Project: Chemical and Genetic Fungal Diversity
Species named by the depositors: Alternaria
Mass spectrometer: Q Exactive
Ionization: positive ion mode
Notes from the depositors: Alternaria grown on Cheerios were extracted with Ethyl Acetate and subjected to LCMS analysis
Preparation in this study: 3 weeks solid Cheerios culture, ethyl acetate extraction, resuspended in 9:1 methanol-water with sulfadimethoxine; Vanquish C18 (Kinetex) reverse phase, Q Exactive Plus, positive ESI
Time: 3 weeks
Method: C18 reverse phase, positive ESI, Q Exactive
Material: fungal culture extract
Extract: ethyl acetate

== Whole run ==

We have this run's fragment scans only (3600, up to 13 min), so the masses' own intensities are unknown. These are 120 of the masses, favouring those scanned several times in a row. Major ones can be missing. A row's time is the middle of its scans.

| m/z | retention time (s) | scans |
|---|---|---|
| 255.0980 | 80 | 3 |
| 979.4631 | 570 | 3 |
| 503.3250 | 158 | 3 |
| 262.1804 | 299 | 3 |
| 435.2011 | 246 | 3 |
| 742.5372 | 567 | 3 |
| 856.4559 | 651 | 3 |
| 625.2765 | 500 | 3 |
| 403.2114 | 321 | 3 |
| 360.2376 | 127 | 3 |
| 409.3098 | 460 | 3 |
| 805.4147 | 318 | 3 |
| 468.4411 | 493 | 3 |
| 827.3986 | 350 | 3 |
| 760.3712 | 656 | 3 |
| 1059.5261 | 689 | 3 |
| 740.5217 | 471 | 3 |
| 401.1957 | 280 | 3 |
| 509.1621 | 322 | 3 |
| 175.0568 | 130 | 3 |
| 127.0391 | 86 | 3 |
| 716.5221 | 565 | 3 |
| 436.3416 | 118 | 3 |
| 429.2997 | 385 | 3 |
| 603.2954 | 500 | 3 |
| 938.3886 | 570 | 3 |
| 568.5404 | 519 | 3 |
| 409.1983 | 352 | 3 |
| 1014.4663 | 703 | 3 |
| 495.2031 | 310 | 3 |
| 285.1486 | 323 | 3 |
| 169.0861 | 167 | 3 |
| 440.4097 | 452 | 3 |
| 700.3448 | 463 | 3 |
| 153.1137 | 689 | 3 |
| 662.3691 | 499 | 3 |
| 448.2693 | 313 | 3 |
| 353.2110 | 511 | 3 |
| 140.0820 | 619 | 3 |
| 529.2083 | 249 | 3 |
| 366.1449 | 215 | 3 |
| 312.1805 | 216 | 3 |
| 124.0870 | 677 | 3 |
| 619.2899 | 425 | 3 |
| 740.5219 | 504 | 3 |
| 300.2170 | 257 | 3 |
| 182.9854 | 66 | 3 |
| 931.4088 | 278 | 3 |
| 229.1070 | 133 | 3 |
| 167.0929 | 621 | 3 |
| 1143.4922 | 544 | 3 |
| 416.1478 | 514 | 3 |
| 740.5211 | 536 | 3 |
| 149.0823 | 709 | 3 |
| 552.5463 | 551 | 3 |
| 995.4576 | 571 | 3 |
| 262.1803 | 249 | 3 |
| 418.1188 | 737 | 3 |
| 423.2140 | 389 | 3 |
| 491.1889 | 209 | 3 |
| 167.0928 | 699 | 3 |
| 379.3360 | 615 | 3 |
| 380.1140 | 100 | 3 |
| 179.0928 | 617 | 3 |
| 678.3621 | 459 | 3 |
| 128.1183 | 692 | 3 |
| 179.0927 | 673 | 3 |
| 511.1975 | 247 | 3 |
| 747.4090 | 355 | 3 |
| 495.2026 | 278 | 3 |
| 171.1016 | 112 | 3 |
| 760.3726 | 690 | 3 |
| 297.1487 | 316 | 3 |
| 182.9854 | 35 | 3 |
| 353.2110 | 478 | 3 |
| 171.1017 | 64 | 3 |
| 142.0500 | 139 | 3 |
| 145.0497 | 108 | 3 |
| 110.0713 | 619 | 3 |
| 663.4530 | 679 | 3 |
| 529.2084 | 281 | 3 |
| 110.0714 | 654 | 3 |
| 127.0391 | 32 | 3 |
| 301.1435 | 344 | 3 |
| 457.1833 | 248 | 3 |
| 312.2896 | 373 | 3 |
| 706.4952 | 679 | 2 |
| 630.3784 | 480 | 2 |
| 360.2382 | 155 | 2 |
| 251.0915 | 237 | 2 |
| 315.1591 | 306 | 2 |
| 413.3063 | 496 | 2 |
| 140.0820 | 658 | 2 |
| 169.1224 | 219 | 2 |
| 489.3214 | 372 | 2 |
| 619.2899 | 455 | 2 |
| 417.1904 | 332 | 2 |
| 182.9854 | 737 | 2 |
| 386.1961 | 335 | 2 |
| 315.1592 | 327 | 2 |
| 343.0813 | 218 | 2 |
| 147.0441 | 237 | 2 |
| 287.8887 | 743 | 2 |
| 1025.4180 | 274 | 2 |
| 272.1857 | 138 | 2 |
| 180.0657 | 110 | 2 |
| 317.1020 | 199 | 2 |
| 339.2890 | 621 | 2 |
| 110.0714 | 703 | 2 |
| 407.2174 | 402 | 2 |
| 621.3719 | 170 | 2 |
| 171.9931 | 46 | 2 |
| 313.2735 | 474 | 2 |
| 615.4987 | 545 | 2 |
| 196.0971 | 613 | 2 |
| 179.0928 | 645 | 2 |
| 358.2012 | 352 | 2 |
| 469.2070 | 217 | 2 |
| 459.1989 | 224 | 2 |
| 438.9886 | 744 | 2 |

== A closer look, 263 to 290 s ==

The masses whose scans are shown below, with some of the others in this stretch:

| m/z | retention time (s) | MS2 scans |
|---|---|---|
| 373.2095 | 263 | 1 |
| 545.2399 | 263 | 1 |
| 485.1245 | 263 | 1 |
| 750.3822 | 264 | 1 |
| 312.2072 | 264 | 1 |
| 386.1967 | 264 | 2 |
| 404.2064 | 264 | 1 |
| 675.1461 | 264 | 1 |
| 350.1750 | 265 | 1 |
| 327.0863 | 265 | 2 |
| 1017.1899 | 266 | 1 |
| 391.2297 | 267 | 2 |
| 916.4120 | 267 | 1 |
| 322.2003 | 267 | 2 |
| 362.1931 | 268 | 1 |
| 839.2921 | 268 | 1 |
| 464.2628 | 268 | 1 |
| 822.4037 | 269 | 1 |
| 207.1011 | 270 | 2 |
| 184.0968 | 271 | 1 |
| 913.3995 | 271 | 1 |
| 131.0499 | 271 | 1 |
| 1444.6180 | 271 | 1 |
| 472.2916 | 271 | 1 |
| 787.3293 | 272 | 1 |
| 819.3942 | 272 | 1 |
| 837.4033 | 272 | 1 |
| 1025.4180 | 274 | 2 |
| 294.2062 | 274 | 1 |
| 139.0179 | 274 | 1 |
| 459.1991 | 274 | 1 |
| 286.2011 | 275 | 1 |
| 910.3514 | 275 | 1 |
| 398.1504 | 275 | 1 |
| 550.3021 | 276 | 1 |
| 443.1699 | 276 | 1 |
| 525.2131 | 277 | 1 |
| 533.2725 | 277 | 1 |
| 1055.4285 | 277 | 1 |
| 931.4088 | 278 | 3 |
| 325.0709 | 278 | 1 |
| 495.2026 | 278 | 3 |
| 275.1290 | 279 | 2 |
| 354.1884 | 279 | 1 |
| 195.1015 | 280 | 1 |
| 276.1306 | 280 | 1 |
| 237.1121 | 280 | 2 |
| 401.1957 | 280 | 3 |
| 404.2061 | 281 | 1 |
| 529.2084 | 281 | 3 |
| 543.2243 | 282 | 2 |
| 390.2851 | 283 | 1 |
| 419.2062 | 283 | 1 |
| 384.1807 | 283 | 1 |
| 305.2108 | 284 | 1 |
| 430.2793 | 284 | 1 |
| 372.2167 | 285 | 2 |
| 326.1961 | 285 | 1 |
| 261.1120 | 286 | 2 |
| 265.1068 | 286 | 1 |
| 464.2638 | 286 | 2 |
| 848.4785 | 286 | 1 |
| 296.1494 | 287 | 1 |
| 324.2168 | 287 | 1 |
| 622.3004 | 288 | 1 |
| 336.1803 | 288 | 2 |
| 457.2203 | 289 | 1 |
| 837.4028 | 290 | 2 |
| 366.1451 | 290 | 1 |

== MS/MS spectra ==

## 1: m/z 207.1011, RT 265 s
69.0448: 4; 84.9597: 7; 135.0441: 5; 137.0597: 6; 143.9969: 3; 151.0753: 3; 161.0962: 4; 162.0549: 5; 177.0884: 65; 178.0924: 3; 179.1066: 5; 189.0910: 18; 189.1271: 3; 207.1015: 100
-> The ion is C12H15O3+.

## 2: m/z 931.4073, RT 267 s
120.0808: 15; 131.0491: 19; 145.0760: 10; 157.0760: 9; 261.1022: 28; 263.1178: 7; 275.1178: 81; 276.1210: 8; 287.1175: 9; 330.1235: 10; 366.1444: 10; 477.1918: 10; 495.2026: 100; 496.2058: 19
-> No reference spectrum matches. No formula scored well. Low-mass fragments fit 157.0760 C10H9N2+, 145.0760 C9H9N2+, 120.0808 C8H10N+.

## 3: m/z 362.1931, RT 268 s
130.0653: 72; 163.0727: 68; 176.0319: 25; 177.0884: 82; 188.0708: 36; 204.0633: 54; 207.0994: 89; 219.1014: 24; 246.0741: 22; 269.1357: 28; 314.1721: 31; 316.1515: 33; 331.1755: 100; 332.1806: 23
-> C18H29NNaO5+; most likely C18H29NO5 as [M+Na]+. No structure assigned. Confidence 0.82.
Assigned peaks:
331.1755 C17H26NNaO4+•
316.1515 C16H23NNaO4+ loss of C2H6O
314.1721 C17H25NNaO3+ loss of CH4O2
269.1357 C12H22NaO5+ loss of C6H7N
246.0741 C11H13NNaO4+
219.1014 C13H15O3+
207.0994 C10H16NaO3+
204.0633 C9H11NNaO3+
188.0708 C11H10NO2+
177.0884 C9H14NaO2+
176.0319 C7H7NNaO3+
163.0727 C8H12NaO2+
130.0653 C9H8N+

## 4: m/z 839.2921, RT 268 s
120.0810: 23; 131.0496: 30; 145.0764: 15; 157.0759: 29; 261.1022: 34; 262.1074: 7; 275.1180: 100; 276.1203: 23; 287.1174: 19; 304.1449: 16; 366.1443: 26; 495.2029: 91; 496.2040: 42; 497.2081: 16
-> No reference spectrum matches. No formula scored well. Low-mass fragments fit 157.0759 C10H9N2+, 145.0764 C9H9N2+, 120.0810 C8H10N+.

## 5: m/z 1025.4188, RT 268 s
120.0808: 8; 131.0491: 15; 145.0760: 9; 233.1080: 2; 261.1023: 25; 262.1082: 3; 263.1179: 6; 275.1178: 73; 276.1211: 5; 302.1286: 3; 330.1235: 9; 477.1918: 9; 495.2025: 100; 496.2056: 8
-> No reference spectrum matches. No formula scored well. Low-mass fragments fit 145.0760 C9H9N2+, 120.0808 C8H10N+.

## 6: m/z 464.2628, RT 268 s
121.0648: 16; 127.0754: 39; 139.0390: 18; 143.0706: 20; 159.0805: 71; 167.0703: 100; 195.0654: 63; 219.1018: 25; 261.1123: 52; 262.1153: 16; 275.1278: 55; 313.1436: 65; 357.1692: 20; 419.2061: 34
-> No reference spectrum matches. No formula scored well. Losses from the precursor: C2H7N to 419.2061. Low-mass fragments fit 143.0706 C7H11O3+, 139.0390 C7H7O3+, 127.0754 C7H11O2+, 121.0648 C8H9O+.

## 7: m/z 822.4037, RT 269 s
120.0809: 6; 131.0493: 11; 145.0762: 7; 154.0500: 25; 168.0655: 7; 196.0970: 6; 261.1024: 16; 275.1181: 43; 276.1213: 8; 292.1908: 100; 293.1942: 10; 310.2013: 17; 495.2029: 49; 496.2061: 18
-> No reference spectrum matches. No formula scored well. Low-mass fragments fit 168.0655 C8H10NO3+, 154.0500 C7H8NO3+, 145.0762 C9H9N2+, 120.0809 C8H10N+.

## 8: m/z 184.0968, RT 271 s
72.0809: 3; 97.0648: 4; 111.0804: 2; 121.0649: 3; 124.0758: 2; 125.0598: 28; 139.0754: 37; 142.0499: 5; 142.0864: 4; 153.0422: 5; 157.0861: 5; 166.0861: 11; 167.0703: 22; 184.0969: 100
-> C9H14NO3+; most likely C9H13NO3 as [M+H]+. No structure assigned. Confidence 0.91.
Assigned peaks:
184.0969 C9H14NO3+ precursor
167.0703 C9H11O3+ loss of NH3
166.0861 C9H12NO2+ loss of H2O
157.0861 C8H13O3+ loss of HCN
142.0864 C7H12NO2+ loss of C2H2O
142.0499 C6H8NO3+ loss of C3H6
139.0754 C8H11O2+ loss of CH3NO
125.0598 C7H9O2+ loss of C2H5NO
124.0758 C7H10NO+ loss of C2H4O2
121.0649 C8H9O+ loss of CH5NO2
111.0804 C7H11O+ loss of C2H3NO2
97.0648 C6H9O+ loss of C3H5NO2
72.0809 C4H10N+
Candidates for C9H13NO3 [M+H]+, with the chance of each:
3-Aipta, CC(=O)C1=C(O)C(C(C)C)NC1=O: 0.15
something else: 0.85

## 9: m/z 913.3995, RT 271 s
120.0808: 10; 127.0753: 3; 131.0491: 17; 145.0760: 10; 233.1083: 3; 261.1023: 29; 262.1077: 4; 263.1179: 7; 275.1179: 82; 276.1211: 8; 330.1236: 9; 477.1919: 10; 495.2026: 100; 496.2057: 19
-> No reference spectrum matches. No formula scored well. Low-mass fragments fit 145.0760 C9H9N2+, 120.0808 C8H10N+.

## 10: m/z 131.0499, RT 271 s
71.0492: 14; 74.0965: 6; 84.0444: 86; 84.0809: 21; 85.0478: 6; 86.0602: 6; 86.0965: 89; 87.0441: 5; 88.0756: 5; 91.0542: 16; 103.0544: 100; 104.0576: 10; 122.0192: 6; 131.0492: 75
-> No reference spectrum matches. No formula scored well. Losses from the precursor: CO to 103.0544. Low-mass fragments fit 103.0544 C8H7+, 91.0542 C7H7+, 84.0809 C5H10N+.

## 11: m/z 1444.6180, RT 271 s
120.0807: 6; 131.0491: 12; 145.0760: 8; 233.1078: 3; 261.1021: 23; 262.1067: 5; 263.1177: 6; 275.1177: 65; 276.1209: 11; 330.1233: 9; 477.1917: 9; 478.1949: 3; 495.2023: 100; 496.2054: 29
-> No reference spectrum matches. No formula scored well. Low-mass fragments fit 145.0760 C9H9N2+, 120.0807 C8H10N+.

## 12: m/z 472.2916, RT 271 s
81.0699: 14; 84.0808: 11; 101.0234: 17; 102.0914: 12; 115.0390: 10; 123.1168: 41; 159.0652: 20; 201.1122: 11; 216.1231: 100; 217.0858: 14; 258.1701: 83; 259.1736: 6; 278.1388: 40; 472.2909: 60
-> Ion formula probably C24H42NO8+. A better scan would help confirm this. Confidence 0.71.
Assigned peaks:
472.2909 C24H42NO8+ precursor
258.1701 C13H24NO4+
217.0858 C13H13O3+
216.1231 C10H18NO4+
201.1122 C10H17O4+
159.0652 C7H11O4+
123.1168 C9H15+
115.0390 C5H7O3+
102.0914 C5H12NO+
101.0234 C4H5O3+
84.0808 C5H10N+
81.0699 C6H9+

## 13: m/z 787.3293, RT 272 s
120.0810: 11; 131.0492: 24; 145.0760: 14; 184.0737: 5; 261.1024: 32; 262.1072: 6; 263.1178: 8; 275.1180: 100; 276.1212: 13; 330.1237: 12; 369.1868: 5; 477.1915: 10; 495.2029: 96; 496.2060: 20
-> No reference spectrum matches. No formula scored well. Low-mass fragments fit 145.0760 C9H9N2+, 120.0810 C8H10N+.

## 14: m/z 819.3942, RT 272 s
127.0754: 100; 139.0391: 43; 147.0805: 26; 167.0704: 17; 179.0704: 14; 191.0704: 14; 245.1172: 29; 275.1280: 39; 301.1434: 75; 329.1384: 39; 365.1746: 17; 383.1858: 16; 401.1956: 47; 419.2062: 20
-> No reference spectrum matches. No formula scored well. Low-mass fragments fit 139.0391 C7H7O3+, 127.0754 C7H11O2+.

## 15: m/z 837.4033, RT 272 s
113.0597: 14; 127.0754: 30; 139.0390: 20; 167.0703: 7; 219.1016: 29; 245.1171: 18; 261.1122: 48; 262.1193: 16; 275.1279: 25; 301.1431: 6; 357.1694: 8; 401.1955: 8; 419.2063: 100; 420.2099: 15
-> The ion at 419.2063 would be the monomer if this is a proton-bound dimer. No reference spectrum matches. No formula scored well. Low-mass fragments fit 139.0390 C7H7O3+, 127.0754 C7H11O2+, 113.0597 C6H9O2+.

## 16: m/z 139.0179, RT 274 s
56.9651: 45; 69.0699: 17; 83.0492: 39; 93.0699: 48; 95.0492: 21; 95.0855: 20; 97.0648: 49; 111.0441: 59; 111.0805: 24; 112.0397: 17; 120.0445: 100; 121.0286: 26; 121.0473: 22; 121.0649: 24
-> Likely calcium adduct ion: CaC4H7N2O+. A better scan would help confirm this. Confidence 0.77.

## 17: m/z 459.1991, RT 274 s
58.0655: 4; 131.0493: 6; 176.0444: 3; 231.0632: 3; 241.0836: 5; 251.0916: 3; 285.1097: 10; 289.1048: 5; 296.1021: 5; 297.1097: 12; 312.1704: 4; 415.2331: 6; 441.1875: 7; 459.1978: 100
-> Tentatively Citreoviridin I, COc1cc(=O)oc(C=CC=CC=CC(C)(O)C(O)C2(C)OC(C)C(C)(O)C2O)c1C (C23H32O8, [M+Na]+). Confidence 0.58.
Assigned peaks:
459.1978 C23H32NaO8+ precursor
441.1875 C23H30NaO7+ loss of H2O
312.1704 C18H25NaO3+•
297.1097 C16H18NaO4+
296.1021 C16H17NaO4+•
289.1048 C14H18NaO5+
285.1097 C15H18NaO4+
251.0916 C13H15O5+
241.0836 C13H14NaO3+
231.0632 C11H12NaO4+
176.0444 C8H9NaO3+•
131.0493 C9H7O+
Candidates for C23H32O8 [M+Na]+, with the chance of each:
Citreoviridin I, COc1cc(=O)oc(C=CC=CC=CC(C)(O)C(O)C2(C)OC(C)C(C)(O)C2O)c1C: 0.58
CCC1OC2(C)C(O)C(CC(O)C=CC=Cc3oc(=O)cc(OC)c3C)OC1(C)C2O: 0.07
10,11-dihydroxy-citreoviridin, COc1cc(=O)oc(C=CC=CC(O)C(O)C(C)=CC2(C)OC(C)C(C)(O)C2O)c1C: 0.04
something else: 0.31

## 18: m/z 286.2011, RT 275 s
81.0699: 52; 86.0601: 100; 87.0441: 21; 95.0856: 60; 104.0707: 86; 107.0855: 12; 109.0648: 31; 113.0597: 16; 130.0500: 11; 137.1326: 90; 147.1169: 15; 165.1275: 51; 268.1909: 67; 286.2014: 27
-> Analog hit: 3-hydroxynonanoyl GABA | CCCCCCC(O)CC(=O)NCCCC(=O)O | [M+H]+ | delta +26.0157 | +C2H2. Ion C15H28NO4+, neutral C15H27NO4. The formula is firmer than the structure.
Assigned peaks:
286.2014 C15H28NO4+ precursor
268.1909 C15H26NO3+ loss of H2O
165.1275 C11H17O+
147.1169 C11H15+
137.1326 C10H17+
130.0500 C5H8NO3+
113.0597 C6H9O2+
107.0855 C8H11+
104.0707 C4H10NO2+
95.0856 C7H11+
87.0441 C4H7O2+
86.0601 C4H8NO+
81.0699 C6H9+

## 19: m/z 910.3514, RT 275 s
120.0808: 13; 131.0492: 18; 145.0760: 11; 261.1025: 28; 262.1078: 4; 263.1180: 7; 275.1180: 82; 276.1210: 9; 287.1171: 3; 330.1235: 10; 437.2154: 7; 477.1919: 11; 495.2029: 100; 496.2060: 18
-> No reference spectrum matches. No formula scored well. Low-mass fragments fit 145.0760 C9H9N2+, 120.0808 C8H10N+.

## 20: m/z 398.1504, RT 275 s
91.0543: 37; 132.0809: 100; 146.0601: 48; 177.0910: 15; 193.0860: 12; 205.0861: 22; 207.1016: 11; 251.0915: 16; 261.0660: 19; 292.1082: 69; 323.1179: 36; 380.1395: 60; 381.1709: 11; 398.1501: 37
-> [M+H]+ of C24H19N3O3, probably benzomalvin E, CN1C(=O)c2ccccc2-n2c(nc3ccccc3c2=O)C1C(O)c1ccccc1. Confidence 0.71. Class: Pyrimidodiazepines.
Assigned peaks:
398.1501 C24H20N3O3+ precursor
380.1395 C24H18N3O2+ loss of H2O
323.1179 C22H15N2O+ loss of C2H5NO2
292.1082 C17H14N3O2+ (*C1c2nc3ccccc3c(=O)n2-c2ccccc2C(=O)N1C)
261.0660 C16H9N2O2+
205.0861 C12H13O3+
193.0860 C11H13O3+
177.0910 C11H13O2+
146.0601 C9H8NO+
132.0809 C9H10N+
91.0543 C7H7+ benzyl/tropylium
Candidates for C24H19N3O3 [M+H]+, with the chance of each:
benzomalvin E, CN1C(=O)c2ccccc2-n2c(nc3ccccc3c2=O)C1C(O)c1ccccc1: 0.71
something else: 0.29

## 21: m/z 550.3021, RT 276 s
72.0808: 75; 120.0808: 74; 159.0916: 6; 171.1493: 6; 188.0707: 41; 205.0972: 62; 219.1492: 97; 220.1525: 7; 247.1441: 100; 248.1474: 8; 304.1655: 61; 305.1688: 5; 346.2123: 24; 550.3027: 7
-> C30H40N5O5+; most likely C30H39N5O5 as [M+H]+. No structure assigned. Confidence 1.00. Class: Polypeptides.
Assigned peaks:
550.3027 C30H40N5O5+ precursor
346.2123 C19H28N3O3+
304.1655 C16H22N3O3+
247.1441 C14H19N2O2+
219.1492 C13H19N2O+
205.0972 C11H13N2O2+
188.0707 C11H10NO2+
171.1493 C9H19N2O+
159.0916 C10H11N2+
120.0808 C8H10N+
72.0808 C4H10N+
Candidates for C30H39N5O5 [M+H]+, with the chance of each:
CC(C)C(NC(=O)C(N)Cc1ccccc1)C(=O)NC(C(=O)NC(Cc1c[nH]c2ccccc12)C(=O)O)C(C)C (in silico): 0.16
something else: 0.84

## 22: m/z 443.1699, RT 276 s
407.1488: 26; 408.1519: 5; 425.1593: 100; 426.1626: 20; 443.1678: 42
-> C24H27O8+; most likely C24H26O8 as [M+H]+. No structure assigned. Confidence 0.77.
Assigned peaks:
443.1678 C24H27O8+ precursor
425.1593 C24H25O7+ loss of H2O
407.1488 C24H23O6+ loss of 2 H2O

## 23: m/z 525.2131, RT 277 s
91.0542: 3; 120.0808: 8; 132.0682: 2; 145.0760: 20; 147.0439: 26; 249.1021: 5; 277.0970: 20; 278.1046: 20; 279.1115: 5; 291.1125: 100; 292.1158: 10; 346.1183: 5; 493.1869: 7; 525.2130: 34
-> C30H29N4O5+; most likely C30H28N4O5 as [M+H]+. No structure assigned. Confidence 0.85.
Assigned peaks:
525.2130 C30H29N4O5+ precursor
493.1869 C29H25N4O4+ loss of CH4O
346.1183 C20H16N3O3+
291.1125 C18H15N2O2+
278.1046 C17H14N2O2+•
277.0970 C17H13N2O2+
249.1021 C16H13N2O+
147.0439 C9H7O2+
145.0760 C9H9N2+
120.0808 C8H10N+

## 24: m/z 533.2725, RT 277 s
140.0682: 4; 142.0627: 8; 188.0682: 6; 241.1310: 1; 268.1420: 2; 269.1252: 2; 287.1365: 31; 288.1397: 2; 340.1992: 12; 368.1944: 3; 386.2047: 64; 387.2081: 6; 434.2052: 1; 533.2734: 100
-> Likely Bilaid A, CC(C)C(NC(=O)C(N)Cc1ccccc1)C(=O)NC(C(=O)NC(Cc1ccccc1)C(=O)O)C(C)C or a close isomer (C28H38N4O5, [M+Na]+). Confidence 0.71.
Assigned peaks:
533.2734 C28H38N4NaO5+ precursor
386.2047 C19H29N3NaO4+
368.1944 C19H27N3NaO3+
340.1992 C18H27N3NaO2+
287.1365 C14H20N2NaO3+
188.0682 C9H11NNaO2+
142.0627 C8H9NNa+
140.0682 C5H11NNaO2+

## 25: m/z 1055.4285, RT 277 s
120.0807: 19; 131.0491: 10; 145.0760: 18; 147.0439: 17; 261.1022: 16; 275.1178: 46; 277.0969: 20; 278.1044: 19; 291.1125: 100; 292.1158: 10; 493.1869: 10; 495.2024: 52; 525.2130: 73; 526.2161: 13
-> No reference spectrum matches. No formula scored well. Low-mass fragments fit 145.0760 C9H9N2+, 120.0807 C8H10N+.

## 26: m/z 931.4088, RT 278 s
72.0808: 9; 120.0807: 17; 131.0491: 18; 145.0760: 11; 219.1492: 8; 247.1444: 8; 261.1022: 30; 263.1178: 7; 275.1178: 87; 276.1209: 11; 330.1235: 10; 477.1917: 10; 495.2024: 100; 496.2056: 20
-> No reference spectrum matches. No formula scored well. Low-mass fragments fit 145.0760 C9H9N2+, 120.0807 C8H10N+, 72.0808 C4H10N+.

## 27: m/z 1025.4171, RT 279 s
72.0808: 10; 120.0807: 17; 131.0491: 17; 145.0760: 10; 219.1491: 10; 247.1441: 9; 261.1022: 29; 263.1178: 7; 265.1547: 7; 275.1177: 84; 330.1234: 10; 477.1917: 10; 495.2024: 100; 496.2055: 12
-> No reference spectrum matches. No formula scored well. Low-mass fragments fit 145.0760 C9H9N2+, 120.0807 C8H10N+, 72.0808 C4H10N+.

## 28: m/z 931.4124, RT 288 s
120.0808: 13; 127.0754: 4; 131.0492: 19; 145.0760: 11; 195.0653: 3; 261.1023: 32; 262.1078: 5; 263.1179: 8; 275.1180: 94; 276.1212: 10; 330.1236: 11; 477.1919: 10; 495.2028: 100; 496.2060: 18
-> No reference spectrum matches. No formula scored well. Low-mass fragments fit 145.0760 C9H9N2+, 120.0808 C8H10N+.

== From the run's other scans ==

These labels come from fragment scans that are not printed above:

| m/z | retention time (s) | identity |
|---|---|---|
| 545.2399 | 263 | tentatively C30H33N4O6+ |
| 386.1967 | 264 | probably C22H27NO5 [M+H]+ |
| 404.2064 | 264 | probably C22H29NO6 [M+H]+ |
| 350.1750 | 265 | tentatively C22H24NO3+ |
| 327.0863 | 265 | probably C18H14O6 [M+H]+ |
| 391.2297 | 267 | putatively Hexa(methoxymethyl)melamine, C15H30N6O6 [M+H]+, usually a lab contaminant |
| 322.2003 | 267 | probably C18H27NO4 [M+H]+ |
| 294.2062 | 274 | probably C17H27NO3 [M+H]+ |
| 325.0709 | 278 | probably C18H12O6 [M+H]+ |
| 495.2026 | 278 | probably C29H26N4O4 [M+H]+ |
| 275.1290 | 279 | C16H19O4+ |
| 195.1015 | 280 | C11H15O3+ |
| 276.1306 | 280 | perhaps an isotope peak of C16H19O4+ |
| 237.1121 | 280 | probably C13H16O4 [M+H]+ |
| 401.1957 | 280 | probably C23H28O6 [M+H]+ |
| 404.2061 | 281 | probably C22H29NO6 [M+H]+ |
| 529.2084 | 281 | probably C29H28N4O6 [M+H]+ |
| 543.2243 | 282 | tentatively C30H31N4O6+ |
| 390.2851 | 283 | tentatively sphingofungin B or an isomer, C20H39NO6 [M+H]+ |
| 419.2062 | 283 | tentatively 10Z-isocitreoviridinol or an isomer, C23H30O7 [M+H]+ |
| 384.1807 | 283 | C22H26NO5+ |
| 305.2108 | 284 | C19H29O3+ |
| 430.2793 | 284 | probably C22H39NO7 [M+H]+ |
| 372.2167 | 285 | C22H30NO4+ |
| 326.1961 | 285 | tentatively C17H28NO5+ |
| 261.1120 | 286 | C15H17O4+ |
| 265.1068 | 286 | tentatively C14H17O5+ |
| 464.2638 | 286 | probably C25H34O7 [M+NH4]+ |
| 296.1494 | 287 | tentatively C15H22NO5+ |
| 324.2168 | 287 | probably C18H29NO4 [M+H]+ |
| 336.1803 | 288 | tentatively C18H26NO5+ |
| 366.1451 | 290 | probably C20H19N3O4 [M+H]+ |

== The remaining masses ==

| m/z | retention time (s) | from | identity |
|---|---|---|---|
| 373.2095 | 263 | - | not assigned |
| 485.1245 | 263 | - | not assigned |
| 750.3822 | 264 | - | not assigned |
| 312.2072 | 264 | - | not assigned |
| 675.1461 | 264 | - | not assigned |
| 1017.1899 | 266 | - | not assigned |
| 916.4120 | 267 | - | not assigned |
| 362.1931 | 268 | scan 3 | probably C18H29NO5 [M+Na]+ |
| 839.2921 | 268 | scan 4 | not assigned |
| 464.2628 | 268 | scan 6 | not assigned |
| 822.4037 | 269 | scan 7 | not assigned |
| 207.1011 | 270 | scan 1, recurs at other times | probably C12H15O3+ (perhaps background, or a peak's tail) |
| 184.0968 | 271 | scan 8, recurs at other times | probably C9H13NO3 [M+H]+ (perhaps background, or a peak's tail) |
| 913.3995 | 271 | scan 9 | not assigned |
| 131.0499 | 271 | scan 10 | not assigned |
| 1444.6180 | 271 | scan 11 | not assigned |
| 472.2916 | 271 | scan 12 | tentatively C24H42NO8+ |
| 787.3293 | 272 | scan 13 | not assigned |
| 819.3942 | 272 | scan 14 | not assigned |
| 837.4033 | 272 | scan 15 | not assigned |
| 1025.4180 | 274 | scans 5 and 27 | not assigned |
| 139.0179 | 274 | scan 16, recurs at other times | probably a calcium adduct ion (perhaps background, or a peak's tail) |
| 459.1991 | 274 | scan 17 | tentatively Citreoviridin I, C23H32O8 [M+Na]+ |
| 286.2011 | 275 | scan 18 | probably C15H27NO4 [M+H]+ |
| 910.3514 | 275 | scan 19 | not assigned |
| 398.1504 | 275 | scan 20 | likely benzomalvin E, C24H19N3O3 [M+H]+ |
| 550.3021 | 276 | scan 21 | probably C30H39N5O5 [M+H]+ |
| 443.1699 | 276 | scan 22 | probably C24H26O8 [M+H]+ |
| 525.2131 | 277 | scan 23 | probably C30H28N4O5 [M+H]+ |
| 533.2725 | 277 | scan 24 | likely Bilaid A or an isomer, C28H38N4O5 [M+Na]+ |
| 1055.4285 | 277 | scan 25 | not assigned |
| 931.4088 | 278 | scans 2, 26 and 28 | not assigned |
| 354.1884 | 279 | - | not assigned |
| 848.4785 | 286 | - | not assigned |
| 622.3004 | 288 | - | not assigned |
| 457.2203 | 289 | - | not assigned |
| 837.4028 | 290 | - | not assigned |